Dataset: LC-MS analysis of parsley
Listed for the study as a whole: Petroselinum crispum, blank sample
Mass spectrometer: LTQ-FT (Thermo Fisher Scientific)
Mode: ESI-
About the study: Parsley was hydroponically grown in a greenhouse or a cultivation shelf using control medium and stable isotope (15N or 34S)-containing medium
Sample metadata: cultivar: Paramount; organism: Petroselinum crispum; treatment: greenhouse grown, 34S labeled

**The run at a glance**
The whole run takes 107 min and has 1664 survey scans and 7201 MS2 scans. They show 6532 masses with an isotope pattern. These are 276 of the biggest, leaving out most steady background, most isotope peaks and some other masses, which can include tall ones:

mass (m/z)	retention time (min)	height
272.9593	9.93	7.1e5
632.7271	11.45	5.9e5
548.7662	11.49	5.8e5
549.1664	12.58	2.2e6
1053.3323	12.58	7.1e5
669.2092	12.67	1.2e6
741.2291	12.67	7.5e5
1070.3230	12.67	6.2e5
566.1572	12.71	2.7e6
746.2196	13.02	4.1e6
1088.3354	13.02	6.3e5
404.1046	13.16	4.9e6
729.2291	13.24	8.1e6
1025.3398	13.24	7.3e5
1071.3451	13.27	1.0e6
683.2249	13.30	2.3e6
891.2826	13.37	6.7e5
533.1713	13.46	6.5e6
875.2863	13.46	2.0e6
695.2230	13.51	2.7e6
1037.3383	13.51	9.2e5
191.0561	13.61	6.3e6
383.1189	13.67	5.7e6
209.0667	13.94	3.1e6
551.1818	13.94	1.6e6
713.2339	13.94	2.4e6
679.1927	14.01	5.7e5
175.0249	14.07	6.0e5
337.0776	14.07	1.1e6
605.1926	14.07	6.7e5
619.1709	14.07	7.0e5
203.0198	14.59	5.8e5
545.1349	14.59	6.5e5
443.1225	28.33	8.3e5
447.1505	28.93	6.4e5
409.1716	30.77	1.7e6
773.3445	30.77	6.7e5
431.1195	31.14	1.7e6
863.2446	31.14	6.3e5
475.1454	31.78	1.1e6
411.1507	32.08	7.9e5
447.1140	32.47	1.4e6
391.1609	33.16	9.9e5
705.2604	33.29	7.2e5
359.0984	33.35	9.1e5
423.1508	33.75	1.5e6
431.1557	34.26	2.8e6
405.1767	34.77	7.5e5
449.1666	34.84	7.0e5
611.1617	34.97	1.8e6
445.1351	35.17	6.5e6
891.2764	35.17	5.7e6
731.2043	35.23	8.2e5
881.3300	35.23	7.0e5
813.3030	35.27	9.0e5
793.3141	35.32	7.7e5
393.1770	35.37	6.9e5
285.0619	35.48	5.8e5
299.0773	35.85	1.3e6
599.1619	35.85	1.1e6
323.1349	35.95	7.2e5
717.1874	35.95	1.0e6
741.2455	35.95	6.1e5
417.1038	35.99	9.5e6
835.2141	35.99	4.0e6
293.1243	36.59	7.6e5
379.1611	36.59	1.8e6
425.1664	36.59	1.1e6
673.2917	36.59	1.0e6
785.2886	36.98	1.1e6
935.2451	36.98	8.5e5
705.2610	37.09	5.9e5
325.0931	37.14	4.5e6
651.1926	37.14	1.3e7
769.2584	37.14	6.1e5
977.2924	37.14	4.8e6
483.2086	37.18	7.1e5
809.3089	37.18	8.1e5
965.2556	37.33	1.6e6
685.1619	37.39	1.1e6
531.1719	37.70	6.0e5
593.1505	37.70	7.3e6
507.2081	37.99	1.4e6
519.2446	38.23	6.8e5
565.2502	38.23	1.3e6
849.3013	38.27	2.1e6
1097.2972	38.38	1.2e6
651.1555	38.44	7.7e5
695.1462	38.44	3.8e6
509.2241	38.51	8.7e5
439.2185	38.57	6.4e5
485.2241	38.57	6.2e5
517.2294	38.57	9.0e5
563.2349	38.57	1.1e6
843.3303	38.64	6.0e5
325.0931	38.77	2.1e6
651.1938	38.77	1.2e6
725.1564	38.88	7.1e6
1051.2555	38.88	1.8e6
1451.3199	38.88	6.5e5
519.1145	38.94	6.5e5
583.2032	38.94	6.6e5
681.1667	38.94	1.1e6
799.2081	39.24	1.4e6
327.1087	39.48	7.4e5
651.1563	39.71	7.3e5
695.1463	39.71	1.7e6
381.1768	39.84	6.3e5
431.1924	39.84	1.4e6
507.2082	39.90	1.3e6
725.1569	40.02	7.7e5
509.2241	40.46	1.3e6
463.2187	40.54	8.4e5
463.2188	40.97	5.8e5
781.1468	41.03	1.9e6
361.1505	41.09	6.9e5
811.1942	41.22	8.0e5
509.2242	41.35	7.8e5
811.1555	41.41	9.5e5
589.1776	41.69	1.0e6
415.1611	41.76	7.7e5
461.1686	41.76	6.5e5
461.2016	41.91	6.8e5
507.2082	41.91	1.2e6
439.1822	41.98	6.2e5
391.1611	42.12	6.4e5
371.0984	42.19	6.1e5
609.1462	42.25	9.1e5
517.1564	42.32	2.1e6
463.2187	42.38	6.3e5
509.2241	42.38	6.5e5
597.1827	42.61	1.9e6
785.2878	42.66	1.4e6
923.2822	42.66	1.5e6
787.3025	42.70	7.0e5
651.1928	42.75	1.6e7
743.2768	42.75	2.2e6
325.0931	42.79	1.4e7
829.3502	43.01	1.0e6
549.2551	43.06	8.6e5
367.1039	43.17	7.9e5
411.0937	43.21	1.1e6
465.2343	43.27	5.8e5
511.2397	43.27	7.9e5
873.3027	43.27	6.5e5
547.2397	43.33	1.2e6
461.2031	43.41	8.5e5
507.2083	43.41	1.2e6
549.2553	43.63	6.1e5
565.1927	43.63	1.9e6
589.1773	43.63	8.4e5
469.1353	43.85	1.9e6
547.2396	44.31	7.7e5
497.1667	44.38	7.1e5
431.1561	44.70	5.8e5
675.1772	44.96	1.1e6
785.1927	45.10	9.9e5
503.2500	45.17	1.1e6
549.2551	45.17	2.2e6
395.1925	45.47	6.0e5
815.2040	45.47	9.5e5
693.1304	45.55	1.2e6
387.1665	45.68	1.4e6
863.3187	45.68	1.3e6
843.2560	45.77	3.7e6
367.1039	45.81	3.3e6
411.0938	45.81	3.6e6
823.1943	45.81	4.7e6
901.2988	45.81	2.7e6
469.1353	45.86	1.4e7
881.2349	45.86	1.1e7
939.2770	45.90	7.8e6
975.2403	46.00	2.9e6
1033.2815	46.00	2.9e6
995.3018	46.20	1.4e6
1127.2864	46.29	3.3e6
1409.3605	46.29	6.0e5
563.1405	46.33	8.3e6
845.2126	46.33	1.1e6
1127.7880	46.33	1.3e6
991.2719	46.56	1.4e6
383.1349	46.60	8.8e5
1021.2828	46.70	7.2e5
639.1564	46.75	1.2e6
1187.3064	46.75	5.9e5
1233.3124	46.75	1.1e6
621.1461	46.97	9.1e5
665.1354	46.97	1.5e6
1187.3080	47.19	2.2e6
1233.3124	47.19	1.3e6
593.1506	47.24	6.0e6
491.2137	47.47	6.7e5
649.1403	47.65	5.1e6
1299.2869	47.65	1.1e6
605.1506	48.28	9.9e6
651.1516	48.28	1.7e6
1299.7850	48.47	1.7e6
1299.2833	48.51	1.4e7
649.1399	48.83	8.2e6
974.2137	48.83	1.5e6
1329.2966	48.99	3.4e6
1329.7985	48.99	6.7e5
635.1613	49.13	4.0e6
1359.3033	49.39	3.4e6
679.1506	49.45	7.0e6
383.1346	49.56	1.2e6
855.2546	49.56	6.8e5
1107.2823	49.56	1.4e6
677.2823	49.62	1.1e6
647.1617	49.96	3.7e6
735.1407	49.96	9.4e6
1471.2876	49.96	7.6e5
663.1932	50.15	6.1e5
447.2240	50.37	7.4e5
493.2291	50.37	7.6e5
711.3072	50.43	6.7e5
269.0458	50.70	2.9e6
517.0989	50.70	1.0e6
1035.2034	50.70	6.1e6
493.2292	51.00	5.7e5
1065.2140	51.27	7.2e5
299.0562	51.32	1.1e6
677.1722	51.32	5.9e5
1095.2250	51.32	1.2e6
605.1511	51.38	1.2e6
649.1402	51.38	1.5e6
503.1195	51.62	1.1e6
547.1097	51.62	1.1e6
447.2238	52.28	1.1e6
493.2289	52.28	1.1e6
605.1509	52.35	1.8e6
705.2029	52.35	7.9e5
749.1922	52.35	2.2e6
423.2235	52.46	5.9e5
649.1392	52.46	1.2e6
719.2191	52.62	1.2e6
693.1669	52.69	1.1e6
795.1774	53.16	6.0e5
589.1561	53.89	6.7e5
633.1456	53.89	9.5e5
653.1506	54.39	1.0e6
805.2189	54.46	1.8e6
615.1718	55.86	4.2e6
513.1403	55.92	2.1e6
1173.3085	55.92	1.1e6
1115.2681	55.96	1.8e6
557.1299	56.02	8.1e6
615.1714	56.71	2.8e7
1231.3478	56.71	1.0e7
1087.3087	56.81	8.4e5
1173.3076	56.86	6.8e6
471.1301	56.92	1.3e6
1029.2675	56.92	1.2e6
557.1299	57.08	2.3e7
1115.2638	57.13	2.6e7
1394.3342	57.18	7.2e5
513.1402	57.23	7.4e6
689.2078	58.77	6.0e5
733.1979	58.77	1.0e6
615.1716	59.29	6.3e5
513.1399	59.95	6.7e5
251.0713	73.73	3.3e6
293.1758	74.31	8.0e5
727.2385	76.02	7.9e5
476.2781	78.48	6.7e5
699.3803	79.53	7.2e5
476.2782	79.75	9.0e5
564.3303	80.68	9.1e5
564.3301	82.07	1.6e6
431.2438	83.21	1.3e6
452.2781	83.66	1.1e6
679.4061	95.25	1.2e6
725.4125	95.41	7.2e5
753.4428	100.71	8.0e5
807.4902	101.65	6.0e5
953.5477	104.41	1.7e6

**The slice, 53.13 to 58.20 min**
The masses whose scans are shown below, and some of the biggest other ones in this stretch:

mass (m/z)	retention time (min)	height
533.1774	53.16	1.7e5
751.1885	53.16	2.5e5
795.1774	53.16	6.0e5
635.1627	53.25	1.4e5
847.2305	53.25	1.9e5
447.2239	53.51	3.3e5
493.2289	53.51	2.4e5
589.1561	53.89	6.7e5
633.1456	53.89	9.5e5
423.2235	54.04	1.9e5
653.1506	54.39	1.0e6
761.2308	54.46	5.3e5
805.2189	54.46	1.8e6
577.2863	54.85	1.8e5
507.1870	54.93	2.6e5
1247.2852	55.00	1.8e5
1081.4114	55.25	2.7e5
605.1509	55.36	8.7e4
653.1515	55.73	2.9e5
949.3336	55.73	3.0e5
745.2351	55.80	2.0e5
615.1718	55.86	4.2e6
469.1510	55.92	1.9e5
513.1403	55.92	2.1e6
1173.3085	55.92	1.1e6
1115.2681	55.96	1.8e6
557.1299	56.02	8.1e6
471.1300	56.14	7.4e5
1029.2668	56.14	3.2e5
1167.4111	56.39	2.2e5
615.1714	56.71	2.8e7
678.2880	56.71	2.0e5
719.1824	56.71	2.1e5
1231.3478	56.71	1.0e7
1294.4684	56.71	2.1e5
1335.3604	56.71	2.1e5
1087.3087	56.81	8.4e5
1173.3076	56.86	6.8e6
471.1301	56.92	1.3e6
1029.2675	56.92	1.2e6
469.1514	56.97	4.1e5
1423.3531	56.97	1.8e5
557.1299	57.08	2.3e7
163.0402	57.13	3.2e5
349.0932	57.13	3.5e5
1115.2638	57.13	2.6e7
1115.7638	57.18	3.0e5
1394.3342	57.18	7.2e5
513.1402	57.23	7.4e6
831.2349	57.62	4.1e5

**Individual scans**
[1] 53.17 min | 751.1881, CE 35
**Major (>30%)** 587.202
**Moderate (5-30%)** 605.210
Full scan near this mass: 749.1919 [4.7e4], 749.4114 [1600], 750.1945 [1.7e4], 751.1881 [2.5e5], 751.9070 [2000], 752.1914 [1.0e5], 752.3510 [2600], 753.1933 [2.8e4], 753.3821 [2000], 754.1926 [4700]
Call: Ion formula C37H35O17-; adduct and structure open. A better scan would help confirm this. Some main peaks are unassigned, so the spectrum may be mixed.

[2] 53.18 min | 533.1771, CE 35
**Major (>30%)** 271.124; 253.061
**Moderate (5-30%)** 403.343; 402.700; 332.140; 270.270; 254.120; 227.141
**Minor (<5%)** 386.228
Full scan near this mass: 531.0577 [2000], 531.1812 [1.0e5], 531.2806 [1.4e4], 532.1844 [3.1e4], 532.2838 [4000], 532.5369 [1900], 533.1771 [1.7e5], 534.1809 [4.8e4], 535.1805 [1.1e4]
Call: Formula candidates: C17H33N4O13S- 0.25. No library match.

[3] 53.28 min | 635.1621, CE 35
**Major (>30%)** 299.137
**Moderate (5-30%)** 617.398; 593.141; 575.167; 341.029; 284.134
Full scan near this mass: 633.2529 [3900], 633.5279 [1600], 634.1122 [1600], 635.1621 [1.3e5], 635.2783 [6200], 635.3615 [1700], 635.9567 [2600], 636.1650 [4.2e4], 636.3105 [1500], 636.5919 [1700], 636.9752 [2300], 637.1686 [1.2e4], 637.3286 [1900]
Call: Best ion formula, uncertain: C29H31O16-. A better scan would help confirm this.

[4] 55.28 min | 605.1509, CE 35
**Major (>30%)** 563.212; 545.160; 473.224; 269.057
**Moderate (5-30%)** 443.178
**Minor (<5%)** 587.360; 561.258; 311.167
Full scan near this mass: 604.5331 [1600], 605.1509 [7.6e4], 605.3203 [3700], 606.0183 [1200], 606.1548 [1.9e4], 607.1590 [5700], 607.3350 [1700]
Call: Best ion formula, uncertain: C28H29O15-. A better scan would help confirm this. Some main peaks are unassigned, so the spectrum may be mixed.

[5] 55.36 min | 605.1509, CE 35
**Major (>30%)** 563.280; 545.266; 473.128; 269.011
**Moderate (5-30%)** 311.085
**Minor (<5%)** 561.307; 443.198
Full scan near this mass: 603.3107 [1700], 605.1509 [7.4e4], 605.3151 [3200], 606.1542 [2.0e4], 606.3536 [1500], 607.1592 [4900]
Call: Best ion formula, uncertain: C28H29O15-. A better scan would help confirm this.

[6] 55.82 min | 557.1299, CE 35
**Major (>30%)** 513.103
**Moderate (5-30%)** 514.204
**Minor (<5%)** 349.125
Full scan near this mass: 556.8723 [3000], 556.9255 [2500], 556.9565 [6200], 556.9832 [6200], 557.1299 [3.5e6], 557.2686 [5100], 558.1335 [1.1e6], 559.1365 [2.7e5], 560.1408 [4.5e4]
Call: Formula candidates: C27H25O13- 0.72. Top candidate: [M-H]- of C27H26O13. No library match.

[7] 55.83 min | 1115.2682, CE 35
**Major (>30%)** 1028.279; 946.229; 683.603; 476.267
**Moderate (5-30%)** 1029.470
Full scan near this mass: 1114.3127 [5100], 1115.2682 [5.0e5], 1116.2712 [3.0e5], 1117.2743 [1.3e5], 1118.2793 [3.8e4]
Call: Best ion formula, uncertain: C54H51O26-. A better scan would help confirm this. Some main peaks are unassigned, so the spectrum may be mixed.

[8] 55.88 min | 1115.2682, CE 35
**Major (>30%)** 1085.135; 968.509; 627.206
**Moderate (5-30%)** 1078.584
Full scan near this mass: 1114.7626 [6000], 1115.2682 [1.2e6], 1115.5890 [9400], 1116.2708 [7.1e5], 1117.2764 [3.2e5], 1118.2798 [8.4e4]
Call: Best ion formula, uncertain: C54H51O26-. Some main peaks are unassigned, so the spectrum may be mixed.

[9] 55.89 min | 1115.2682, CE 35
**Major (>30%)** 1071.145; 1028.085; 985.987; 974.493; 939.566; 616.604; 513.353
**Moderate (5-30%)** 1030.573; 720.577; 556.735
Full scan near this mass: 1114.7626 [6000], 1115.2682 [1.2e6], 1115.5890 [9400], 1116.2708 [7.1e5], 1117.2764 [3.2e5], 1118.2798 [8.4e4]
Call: Best ion formula, uncertain: C54H51O26-. A better scan would help confirm this. Some main peaks are unassigned, so the spectrum may be mixed.

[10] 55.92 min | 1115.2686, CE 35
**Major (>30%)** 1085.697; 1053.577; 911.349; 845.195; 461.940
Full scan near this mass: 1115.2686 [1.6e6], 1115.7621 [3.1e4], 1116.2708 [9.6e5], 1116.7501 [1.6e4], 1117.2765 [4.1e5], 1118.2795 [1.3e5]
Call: Best ion formula, uncertain: C54H51O26-. A better scan would help confirm this. Some main peaks are unassigned, so the spectrum may be mixed.

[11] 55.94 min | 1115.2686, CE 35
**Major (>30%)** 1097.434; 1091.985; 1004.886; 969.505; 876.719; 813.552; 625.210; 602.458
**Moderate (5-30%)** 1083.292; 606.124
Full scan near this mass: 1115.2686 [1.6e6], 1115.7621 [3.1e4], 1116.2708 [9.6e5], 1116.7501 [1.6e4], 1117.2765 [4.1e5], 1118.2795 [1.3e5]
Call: Best ion formula, uncertain: C54H51O26-. A better scan would help confirm this. Some main peaks are unassigned, so the spectrum may be mixed.

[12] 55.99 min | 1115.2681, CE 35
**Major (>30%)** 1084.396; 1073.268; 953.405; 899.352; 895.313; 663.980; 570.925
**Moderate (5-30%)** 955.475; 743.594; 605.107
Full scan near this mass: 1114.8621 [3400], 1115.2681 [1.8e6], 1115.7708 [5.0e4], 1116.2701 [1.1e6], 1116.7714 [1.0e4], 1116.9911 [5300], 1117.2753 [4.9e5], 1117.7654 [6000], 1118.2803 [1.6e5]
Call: Best ion formula, uncertain: C54H51O26-. A better scan would help confirm this. Some main peaks are unassigned, so the spectrum may be mixed.

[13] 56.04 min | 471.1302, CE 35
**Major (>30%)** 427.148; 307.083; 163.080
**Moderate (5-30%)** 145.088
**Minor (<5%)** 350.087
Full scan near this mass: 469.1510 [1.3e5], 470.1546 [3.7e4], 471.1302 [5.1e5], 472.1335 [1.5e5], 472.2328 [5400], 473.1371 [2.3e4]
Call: Ion formula C24H23O10-; adduct and structure open. A better scan would help confirm this. Some main peaks are unassigned, so the spectrum may be mixed.

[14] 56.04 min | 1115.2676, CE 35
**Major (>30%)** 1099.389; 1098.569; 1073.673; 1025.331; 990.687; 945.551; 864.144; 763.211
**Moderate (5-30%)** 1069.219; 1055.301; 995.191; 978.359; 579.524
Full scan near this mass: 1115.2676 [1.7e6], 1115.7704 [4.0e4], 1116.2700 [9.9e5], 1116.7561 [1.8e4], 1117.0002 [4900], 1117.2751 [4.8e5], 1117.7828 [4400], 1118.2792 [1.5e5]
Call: Best ion formula, uncertain: C54H51O26-. A better scan would help confirm this. Some main peaks are unassigned, so the spectrum may be mixed.

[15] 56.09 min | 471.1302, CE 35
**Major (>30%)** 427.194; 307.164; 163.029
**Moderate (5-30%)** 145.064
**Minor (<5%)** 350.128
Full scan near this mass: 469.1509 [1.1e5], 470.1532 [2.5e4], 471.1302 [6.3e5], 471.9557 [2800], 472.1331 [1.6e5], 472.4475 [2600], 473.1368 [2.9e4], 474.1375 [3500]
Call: Ion formula C24H23O10-; adduct and structure open. A better scan would help confirm this. Some main peaks are unassigned, so the spectrum may be mixed.

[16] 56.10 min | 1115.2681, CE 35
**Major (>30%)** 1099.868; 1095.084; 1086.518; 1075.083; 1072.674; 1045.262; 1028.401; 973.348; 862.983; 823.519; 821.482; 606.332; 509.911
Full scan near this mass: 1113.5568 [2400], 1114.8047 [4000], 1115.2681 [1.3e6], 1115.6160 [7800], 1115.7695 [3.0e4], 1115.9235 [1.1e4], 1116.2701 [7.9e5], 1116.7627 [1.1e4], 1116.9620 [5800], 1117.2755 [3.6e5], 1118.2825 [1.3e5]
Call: Best ion formula, uncertain: C54H51O26-. A better scan would help confirm this. Some main peaks are unassigned, so the spectrum may be mixed.

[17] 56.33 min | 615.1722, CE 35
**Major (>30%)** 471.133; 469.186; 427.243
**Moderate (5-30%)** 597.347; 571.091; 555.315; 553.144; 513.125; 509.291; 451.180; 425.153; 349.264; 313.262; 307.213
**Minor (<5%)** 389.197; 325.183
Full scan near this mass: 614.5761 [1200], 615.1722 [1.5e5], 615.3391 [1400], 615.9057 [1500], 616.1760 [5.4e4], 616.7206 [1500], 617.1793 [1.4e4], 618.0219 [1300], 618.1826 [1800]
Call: Formula candidates: C22H37N2O14P2- 0.09. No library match.

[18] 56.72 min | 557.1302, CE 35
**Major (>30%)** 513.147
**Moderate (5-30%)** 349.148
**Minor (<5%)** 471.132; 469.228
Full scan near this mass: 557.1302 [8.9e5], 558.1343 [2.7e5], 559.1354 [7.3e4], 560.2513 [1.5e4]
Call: Formula candidates: C19H31N2O13P2- 0.15. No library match.

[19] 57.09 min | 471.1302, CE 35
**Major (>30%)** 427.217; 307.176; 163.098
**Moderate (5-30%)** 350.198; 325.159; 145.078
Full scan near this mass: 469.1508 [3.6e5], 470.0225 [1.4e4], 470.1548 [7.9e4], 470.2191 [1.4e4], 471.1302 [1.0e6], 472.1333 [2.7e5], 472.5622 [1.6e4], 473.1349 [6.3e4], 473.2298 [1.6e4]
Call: Ion formula C24H23O10-; adduct and structure open. A better scan would help confirm this. Some main peaks are unassigned, so the spectrum may be mixed.

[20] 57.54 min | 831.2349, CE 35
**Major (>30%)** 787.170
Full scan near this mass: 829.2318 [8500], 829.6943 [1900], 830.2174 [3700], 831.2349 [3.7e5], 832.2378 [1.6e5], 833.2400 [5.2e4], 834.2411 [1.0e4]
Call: Best ion formula, uncertain: C39H43O20-. Estimated probability 0.72.
Peak formulas, by exact mass:
- 787.170 C36H35O20- loss of C3H8

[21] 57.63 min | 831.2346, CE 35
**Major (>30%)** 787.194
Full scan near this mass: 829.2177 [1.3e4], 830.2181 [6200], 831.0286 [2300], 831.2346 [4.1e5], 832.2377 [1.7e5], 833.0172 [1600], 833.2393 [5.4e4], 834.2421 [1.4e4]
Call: Best ion formula, uncertain: C39H43O20-. A better scan would help confirm this. Some main peaks are unassigned, so the spectrum may be mixed.

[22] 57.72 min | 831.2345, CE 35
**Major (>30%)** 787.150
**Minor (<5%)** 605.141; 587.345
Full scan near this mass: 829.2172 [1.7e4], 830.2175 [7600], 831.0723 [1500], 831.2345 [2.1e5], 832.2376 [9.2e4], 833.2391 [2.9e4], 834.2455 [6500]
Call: Best ion formula, uncertain: C39H43O20-. A better scan would help confirm this. Some main peaks are unassigned, so the spectrum may be mixed.

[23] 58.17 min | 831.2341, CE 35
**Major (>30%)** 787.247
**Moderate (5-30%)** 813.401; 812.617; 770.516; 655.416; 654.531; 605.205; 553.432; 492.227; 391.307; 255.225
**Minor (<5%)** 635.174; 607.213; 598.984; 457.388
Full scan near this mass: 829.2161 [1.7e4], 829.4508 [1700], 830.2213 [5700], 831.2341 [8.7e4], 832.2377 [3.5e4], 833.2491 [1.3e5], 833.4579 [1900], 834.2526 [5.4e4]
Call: Best ion formula, uncertain: C39H43O20-. Estimated probability 0.62.
Peak formulas, by exact mass:
- 787.247 C38H43O18- loss of CO2
- 605.205 C33H33O11-

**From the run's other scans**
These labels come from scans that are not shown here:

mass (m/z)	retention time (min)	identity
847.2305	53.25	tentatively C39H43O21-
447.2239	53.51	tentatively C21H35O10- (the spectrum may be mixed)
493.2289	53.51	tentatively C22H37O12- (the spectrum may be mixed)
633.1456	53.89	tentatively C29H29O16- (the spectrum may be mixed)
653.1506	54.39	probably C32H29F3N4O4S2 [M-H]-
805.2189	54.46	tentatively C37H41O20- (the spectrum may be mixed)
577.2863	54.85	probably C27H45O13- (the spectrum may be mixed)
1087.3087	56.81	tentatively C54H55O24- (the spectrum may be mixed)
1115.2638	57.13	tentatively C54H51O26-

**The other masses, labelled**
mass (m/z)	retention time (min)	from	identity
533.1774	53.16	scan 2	unknown
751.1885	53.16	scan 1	probably C37H35O17- (the spectrum may be mixed)
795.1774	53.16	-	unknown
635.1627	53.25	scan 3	tentatively C29H31O16-
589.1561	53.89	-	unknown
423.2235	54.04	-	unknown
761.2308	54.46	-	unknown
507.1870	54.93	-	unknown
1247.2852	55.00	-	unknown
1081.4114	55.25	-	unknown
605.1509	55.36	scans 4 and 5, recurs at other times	tentatively C28H29O15- (the spectrum may be mixed) (perhaps background, or a peak's tail)
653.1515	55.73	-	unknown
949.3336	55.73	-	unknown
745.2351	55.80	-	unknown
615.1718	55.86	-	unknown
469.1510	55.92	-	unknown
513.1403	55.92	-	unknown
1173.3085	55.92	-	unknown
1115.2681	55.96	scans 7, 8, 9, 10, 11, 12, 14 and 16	tentatively C54H51O26- (the spectrum may be mixed)
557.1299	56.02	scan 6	unknown
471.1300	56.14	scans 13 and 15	probably C24H23O10- (the spectrum may be mixed)
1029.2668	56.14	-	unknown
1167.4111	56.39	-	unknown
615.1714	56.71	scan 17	unknown
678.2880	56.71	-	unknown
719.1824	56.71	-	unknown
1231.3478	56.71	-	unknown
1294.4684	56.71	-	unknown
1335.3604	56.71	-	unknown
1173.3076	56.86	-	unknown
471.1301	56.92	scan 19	probably C24H23O10- (the spectrum may be mixed)
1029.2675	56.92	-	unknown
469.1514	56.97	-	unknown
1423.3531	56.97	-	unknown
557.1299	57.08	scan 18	unknown
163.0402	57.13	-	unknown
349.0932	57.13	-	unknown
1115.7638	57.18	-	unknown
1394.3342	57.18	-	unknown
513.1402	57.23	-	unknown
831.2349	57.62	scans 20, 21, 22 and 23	tentatively C39H43O20-